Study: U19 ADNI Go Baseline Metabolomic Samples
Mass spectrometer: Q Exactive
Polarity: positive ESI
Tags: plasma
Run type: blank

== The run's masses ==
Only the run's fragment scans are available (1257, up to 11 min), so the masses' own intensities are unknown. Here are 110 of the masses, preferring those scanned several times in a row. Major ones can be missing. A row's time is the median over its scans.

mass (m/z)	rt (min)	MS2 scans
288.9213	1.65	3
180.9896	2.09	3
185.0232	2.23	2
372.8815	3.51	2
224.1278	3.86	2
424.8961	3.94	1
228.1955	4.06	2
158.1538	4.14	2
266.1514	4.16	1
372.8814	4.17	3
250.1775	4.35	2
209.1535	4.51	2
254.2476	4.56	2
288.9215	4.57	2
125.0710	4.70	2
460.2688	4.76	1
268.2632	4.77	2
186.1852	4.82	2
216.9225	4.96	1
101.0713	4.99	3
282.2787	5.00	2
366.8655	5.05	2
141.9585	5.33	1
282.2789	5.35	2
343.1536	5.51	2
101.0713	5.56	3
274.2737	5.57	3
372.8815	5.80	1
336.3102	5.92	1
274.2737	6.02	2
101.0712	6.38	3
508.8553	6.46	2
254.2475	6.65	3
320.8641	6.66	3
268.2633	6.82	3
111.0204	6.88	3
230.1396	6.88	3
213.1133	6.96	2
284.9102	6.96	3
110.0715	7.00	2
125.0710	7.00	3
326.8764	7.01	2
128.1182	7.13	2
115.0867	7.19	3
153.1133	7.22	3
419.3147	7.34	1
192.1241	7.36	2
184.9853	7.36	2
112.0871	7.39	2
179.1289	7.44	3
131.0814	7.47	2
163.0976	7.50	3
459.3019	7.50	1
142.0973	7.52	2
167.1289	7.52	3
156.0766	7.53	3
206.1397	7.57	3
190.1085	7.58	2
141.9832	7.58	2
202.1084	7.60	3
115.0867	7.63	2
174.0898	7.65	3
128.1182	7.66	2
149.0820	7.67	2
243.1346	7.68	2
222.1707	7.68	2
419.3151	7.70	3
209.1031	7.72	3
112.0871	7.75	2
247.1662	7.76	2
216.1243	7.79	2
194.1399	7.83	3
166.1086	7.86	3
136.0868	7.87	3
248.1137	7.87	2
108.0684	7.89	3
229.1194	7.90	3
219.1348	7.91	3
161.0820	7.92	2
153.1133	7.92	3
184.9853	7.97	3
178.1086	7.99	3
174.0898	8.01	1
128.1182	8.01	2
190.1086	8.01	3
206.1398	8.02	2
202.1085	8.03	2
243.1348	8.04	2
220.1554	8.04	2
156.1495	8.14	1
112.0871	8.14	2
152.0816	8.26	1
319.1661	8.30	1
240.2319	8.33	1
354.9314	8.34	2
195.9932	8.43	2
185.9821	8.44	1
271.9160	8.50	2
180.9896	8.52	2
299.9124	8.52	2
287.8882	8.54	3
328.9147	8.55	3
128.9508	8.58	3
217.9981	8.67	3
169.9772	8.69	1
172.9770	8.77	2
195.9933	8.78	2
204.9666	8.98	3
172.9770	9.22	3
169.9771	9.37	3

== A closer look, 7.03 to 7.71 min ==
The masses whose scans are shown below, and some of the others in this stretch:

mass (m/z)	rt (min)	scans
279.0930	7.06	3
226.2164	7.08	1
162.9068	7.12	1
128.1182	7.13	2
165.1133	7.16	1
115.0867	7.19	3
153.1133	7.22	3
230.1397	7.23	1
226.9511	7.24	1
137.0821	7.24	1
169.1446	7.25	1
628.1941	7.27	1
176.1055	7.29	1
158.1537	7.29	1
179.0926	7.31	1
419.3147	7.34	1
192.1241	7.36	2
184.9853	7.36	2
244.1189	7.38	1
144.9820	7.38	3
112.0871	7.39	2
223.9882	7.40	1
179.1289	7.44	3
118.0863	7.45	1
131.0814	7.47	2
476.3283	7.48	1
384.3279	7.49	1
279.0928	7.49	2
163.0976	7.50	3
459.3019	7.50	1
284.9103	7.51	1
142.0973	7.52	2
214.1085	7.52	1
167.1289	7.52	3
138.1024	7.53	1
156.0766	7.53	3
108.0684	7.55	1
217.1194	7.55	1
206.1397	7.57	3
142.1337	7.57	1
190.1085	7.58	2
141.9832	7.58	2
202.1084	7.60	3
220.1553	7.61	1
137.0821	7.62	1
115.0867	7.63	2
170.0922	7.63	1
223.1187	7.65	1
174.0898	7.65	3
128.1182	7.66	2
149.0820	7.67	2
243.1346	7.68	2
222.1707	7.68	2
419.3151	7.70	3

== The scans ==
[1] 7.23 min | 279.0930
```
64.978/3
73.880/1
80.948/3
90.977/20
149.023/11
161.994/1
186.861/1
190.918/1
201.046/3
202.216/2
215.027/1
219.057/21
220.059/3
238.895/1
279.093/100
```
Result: Precursor loses C6H6 to 201.046. Composition C18H16OP+; not identified further. This scan alone may not settle the call.

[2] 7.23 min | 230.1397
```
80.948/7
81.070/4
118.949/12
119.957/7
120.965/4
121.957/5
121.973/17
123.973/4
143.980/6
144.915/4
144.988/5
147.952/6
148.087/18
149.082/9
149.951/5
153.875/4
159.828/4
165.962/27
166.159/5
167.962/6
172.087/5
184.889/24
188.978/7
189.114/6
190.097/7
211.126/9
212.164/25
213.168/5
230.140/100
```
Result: Ion formula probably C12H16N5+. This spectrum alone may not be enough to confirm it.

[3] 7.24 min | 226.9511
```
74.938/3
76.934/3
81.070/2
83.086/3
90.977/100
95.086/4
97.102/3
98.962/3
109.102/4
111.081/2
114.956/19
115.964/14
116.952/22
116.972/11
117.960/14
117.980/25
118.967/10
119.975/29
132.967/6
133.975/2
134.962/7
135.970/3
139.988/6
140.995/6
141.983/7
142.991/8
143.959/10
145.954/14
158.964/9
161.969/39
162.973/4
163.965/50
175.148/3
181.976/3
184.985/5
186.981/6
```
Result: Reads as salt cluster ion.

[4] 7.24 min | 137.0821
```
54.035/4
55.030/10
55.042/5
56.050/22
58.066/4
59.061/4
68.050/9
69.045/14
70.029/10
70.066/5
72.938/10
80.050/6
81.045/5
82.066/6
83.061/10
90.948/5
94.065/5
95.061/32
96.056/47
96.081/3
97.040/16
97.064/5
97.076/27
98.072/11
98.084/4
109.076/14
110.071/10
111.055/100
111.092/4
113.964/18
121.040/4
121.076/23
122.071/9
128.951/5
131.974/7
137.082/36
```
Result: Precursor loses HCN to 110.071. Composition C6H9N4+; not identified further.

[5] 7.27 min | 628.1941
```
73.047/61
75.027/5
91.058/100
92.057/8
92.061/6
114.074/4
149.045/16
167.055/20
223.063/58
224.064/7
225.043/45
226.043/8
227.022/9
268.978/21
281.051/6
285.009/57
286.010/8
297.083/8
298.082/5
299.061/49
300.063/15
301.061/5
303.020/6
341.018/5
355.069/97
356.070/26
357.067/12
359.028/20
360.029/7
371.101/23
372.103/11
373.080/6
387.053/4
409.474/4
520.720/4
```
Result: Reads as siloxane background ion.

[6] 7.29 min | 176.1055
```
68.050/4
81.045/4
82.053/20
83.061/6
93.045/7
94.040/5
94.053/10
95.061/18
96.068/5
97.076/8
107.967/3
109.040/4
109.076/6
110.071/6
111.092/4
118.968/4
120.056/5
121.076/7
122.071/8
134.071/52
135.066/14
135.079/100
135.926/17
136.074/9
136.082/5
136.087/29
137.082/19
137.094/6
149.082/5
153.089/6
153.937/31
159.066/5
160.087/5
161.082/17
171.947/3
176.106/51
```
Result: Small ions: 161.082 C8H9N4+, 137.082 C6H9N4+, 136.087 C7H10N3+, 135.066 C6H7N4+, 134.071 C7H8N3+.

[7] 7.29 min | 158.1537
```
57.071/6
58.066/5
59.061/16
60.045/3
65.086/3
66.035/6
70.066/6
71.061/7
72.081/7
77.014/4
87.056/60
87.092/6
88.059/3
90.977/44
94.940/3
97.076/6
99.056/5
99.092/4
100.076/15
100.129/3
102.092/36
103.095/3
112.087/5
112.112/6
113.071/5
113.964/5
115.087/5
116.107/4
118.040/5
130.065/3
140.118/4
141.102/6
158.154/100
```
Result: Precursor loses C2H6O to 112.112, C4H8 to 102.092. Likely formula C9H19NO ([M+H]+, ion C9H20NO+).

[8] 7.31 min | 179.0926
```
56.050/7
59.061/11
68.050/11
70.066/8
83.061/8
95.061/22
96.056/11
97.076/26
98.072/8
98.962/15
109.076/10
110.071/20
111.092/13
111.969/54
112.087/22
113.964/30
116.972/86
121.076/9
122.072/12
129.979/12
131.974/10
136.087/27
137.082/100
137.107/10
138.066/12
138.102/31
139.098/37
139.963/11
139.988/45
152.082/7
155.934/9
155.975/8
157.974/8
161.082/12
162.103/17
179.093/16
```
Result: Precursor loses H2O to 161.082, C2H2O to 137.082, HNCO to 136.087. Likely formula C8H10N4O ([M+H]+, ion C8H11N4O+). This scan alone may not settle the call.

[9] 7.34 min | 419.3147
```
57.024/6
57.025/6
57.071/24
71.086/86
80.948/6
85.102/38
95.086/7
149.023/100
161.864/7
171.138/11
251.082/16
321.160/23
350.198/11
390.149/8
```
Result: Small ions: 171.138 C10H19O2+, 85.102 C6H13+, 71.086 C5H11+. Formula candidates: C26H43O4+ 0.71. Top candidate: [M+H]+ of C26H42O4.

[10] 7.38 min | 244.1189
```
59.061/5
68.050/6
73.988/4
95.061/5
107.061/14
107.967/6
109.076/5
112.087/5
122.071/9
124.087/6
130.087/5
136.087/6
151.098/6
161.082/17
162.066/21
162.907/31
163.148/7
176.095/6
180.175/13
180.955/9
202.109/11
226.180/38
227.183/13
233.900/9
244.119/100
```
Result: Precursor loses C2H2O to 202.109. Small ions: 161.082 C8H9N4+, 151.098 C7H11N4+, 136.087 C7H10N3+, 122.071 C6H8N3+, 107.061 C6H7N2+.

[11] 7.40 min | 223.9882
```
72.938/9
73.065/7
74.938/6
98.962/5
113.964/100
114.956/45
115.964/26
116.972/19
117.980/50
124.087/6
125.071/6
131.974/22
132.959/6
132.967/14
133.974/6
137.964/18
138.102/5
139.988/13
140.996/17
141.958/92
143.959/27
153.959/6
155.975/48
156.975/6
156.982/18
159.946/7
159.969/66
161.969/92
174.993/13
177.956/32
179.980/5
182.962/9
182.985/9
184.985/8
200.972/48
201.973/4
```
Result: Reads as inorganic or metal-containing ion.

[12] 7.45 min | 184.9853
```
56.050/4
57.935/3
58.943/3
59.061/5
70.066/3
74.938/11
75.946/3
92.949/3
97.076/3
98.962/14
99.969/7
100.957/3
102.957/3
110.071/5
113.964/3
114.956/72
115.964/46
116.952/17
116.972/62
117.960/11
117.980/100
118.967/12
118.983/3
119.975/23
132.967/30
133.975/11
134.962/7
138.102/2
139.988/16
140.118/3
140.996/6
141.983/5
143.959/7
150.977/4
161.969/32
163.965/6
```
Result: Reads as inorganic or metal-containing ion. This scan alone may not settle the call.

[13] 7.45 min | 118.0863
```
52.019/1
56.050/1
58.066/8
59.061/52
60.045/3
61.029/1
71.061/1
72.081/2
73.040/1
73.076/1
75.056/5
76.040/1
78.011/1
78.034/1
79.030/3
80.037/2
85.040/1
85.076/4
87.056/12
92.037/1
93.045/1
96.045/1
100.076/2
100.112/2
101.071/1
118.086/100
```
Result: Precursor loses C2H4O2 to 58.066. Composition C5H12NO2+; not identified further.

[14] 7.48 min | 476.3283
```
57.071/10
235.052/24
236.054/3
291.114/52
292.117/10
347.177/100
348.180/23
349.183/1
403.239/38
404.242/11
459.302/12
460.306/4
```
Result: Precursor loses NH3 to 459.302. [M+NH4]+ of C28H43O3P; best candidate, uncertain: bis(2,4-ditert-butylphenyl) hydrogen phosphite, CC(C)(C)c1ccc(OP(O)Oc2ccc(C(C)(C)C)cc2C(C)(C)C)c(C(C)(C)C)c1. Class: Benzene and substituted derivatives.
Possible structures for C28H43O3P [M+NH4]+ (probability): bis(2,4-ditert-butylphenyl) hydrogen phosphite, CC(C)(C)c1ccc(OP(O)Oc2ccc(C(C)(C)C)cc2C(C)(C)C)c(C(C)(C)C)c1: 59% | none of these: 41%

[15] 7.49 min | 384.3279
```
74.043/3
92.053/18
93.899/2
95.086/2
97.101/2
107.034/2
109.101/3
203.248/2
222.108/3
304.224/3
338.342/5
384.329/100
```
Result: Small ions: 109.101 C8H13+, 107.034 C3H7O4+, 97.101 C7H13+, 95.086 C7H11+. Formula candidates: C23H46NOS+ 0.24.

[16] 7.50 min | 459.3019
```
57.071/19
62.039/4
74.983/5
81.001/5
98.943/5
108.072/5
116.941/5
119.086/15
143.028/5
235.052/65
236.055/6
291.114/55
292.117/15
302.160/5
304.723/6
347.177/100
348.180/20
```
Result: Comes out with scan 14, and together they fit one molecule, C28H43O3P, as [M+NH4]+ there and [M+H]+ here. That would make the ion C28H44O3P+.
Possible structures for C28H43O3P [M+H]+ (probability): bis(2,4-ditert-butylphenyl) hydrogen phosphite, CC(C)(C)c1ccc(OP(O)Oc2ccc(C(C)(C)C)cc2C(C)(C)C)c(C(C)(C)C)c1: 49% | bis(3,5-ditert-butylphenyl) hydrogen phosphite, CC(C)(C)c1cc(OP(O)Oc2cc(C(C)(C)C)cc(C(C)(C)C)c2)cc(C(C)(C)C)c1: 3% | bis(3,4-ditert-butylphenyl) hydrogen phosphite, CC(C)(C)c1ccc(OP(O)Oc2ccc(C(C)(C)C)c(C(C)(C)C)c2)cc1C(C)(C)C: 3% | none of these: 45%

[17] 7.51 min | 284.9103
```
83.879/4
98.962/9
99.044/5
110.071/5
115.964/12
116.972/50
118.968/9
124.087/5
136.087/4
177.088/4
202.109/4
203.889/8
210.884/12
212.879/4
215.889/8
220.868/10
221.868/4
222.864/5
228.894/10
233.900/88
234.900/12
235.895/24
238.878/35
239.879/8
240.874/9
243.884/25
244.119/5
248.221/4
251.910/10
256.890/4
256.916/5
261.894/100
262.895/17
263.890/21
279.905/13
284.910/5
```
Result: Reads as inorganic or metal-containing ion.

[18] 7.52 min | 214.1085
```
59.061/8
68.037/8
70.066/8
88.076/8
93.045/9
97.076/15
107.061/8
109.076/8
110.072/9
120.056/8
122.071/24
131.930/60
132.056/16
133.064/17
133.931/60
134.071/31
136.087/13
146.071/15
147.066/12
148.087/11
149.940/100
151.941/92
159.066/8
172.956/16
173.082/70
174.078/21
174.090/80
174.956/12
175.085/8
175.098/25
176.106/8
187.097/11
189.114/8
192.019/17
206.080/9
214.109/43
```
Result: Precursor loses HCN to 187.097. Ion formula probably C11H12N5+. This scan alone may not settle the call.

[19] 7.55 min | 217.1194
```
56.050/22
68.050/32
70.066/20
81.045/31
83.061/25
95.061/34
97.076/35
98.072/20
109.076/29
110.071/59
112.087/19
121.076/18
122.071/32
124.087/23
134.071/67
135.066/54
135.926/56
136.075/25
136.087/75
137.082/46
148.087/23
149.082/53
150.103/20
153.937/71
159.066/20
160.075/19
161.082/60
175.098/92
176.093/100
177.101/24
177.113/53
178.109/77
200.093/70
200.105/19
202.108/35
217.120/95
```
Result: Precursor loses NH3 to 200.093. Ion formula probably C10H13N6+. This scan alone may not settle the call.

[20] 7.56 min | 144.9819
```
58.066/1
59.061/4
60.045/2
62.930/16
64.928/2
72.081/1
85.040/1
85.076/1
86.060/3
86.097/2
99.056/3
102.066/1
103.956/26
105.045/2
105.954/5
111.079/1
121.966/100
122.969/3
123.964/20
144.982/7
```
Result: Reads as inorganic or metal-containing ion.

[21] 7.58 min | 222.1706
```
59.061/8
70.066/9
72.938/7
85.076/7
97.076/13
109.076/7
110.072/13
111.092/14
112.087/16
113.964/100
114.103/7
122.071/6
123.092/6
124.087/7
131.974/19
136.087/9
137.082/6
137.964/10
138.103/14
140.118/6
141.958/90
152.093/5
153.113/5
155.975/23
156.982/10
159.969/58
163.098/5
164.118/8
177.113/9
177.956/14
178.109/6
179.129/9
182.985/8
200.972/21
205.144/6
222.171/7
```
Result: Ion formula probably C11H20N5+. This spectrum alone may not be enough to confirm it. Some main peaks are unassigned, so the spectrum may be mixed.

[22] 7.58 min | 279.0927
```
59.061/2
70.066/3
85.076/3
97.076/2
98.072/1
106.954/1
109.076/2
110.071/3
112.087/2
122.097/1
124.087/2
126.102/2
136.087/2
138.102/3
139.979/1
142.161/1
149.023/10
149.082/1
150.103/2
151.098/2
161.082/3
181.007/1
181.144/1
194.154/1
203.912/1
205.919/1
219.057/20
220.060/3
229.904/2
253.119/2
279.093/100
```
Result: Small ions: 161.082 C8H9N4+, 138.102 C7H12N3+, 112.087 C5H10N3+, 110.071 C5H8N3+, 85.076 C4H9N2+. Commonly read as 110.071 (histidine immonium), though other structures fit.

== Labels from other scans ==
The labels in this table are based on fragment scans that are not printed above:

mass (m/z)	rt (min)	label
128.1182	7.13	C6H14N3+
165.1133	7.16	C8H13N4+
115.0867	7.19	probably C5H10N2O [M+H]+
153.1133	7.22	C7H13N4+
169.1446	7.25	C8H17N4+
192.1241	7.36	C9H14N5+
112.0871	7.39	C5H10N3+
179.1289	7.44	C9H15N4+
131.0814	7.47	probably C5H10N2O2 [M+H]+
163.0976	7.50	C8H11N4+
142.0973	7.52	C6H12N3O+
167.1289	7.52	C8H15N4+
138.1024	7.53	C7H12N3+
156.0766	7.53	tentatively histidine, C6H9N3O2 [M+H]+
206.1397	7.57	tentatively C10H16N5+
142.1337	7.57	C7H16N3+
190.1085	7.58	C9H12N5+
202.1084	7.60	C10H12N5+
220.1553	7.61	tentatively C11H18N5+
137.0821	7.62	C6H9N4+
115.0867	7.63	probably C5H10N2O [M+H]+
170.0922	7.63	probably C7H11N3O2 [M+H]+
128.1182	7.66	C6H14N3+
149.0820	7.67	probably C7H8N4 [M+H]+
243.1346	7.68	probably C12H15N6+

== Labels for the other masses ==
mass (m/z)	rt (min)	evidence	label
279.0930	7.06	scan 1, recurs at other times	probably C18H16OP+ (perhaps background, or a peak's tail)
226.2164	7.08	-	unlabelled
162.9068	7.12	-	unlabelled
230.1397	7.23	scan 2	tentatively C12H16N5+
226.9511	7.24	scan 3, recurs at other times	probably a salt cluster ion (perhaps background, or a peak's tail)
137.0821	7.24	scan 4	probably C6H9N4+
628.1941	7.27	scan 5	probably a siloxane background ion
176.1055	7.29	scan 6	unlabelled
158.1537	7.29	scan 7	probably C9H19NO [M+H]+
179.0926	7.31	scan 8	probably C8H10N4O [M+H]+
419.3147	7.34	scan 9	unlabelled
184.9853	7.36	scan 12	probably an inorganic or metal-containing ion
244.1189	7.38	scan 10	unlabelled
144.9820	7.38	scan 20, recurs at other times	probably an inorganic or metal-containing ion (perhaps background, or a peak's tail)
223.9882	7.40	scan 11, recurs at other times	probably an inorganic or metal-containing ion (perhaps background, or a peak's tail)
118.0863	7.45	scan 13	probably C5H12NO2+
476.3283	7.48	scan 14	tentatively bis(2,4-ditert-butylphenyl) hydrogen phosphite, C28H43O3P [M+NH4]+, usually a lab contaminant
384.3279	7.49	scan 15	unlabelled
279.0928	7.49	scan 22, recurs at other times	unlabelled (perhaps background, or a peak's tail)
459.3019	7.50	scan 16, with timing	probably [M+H]+ of the molecule that gives 476.3283 (C28H43O3P), usually a lab contaminant
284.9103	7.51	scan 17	probably an inorganic or metal-containing ion
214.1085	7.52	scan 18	tentatively C11H12N5+
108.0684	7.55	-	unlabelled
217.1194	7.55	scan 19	tentatively C10H13N6+
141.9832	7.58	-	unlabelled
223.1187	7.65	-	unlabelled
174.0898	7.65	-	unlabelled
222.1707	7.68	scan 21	tentatively C11H20N5+ (the spectrum may be mixed)
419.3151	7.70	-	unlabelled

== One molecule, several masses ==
- At 7.48 min, 2 masses probably come from one molecule, tentatively bis(2,4-ditert-butylphenyl) hydrogen phosphite (C28H43O3P), usually a lab contaminant: 476.3283 [M+NH4]+ and 459.3019 [M+H]+.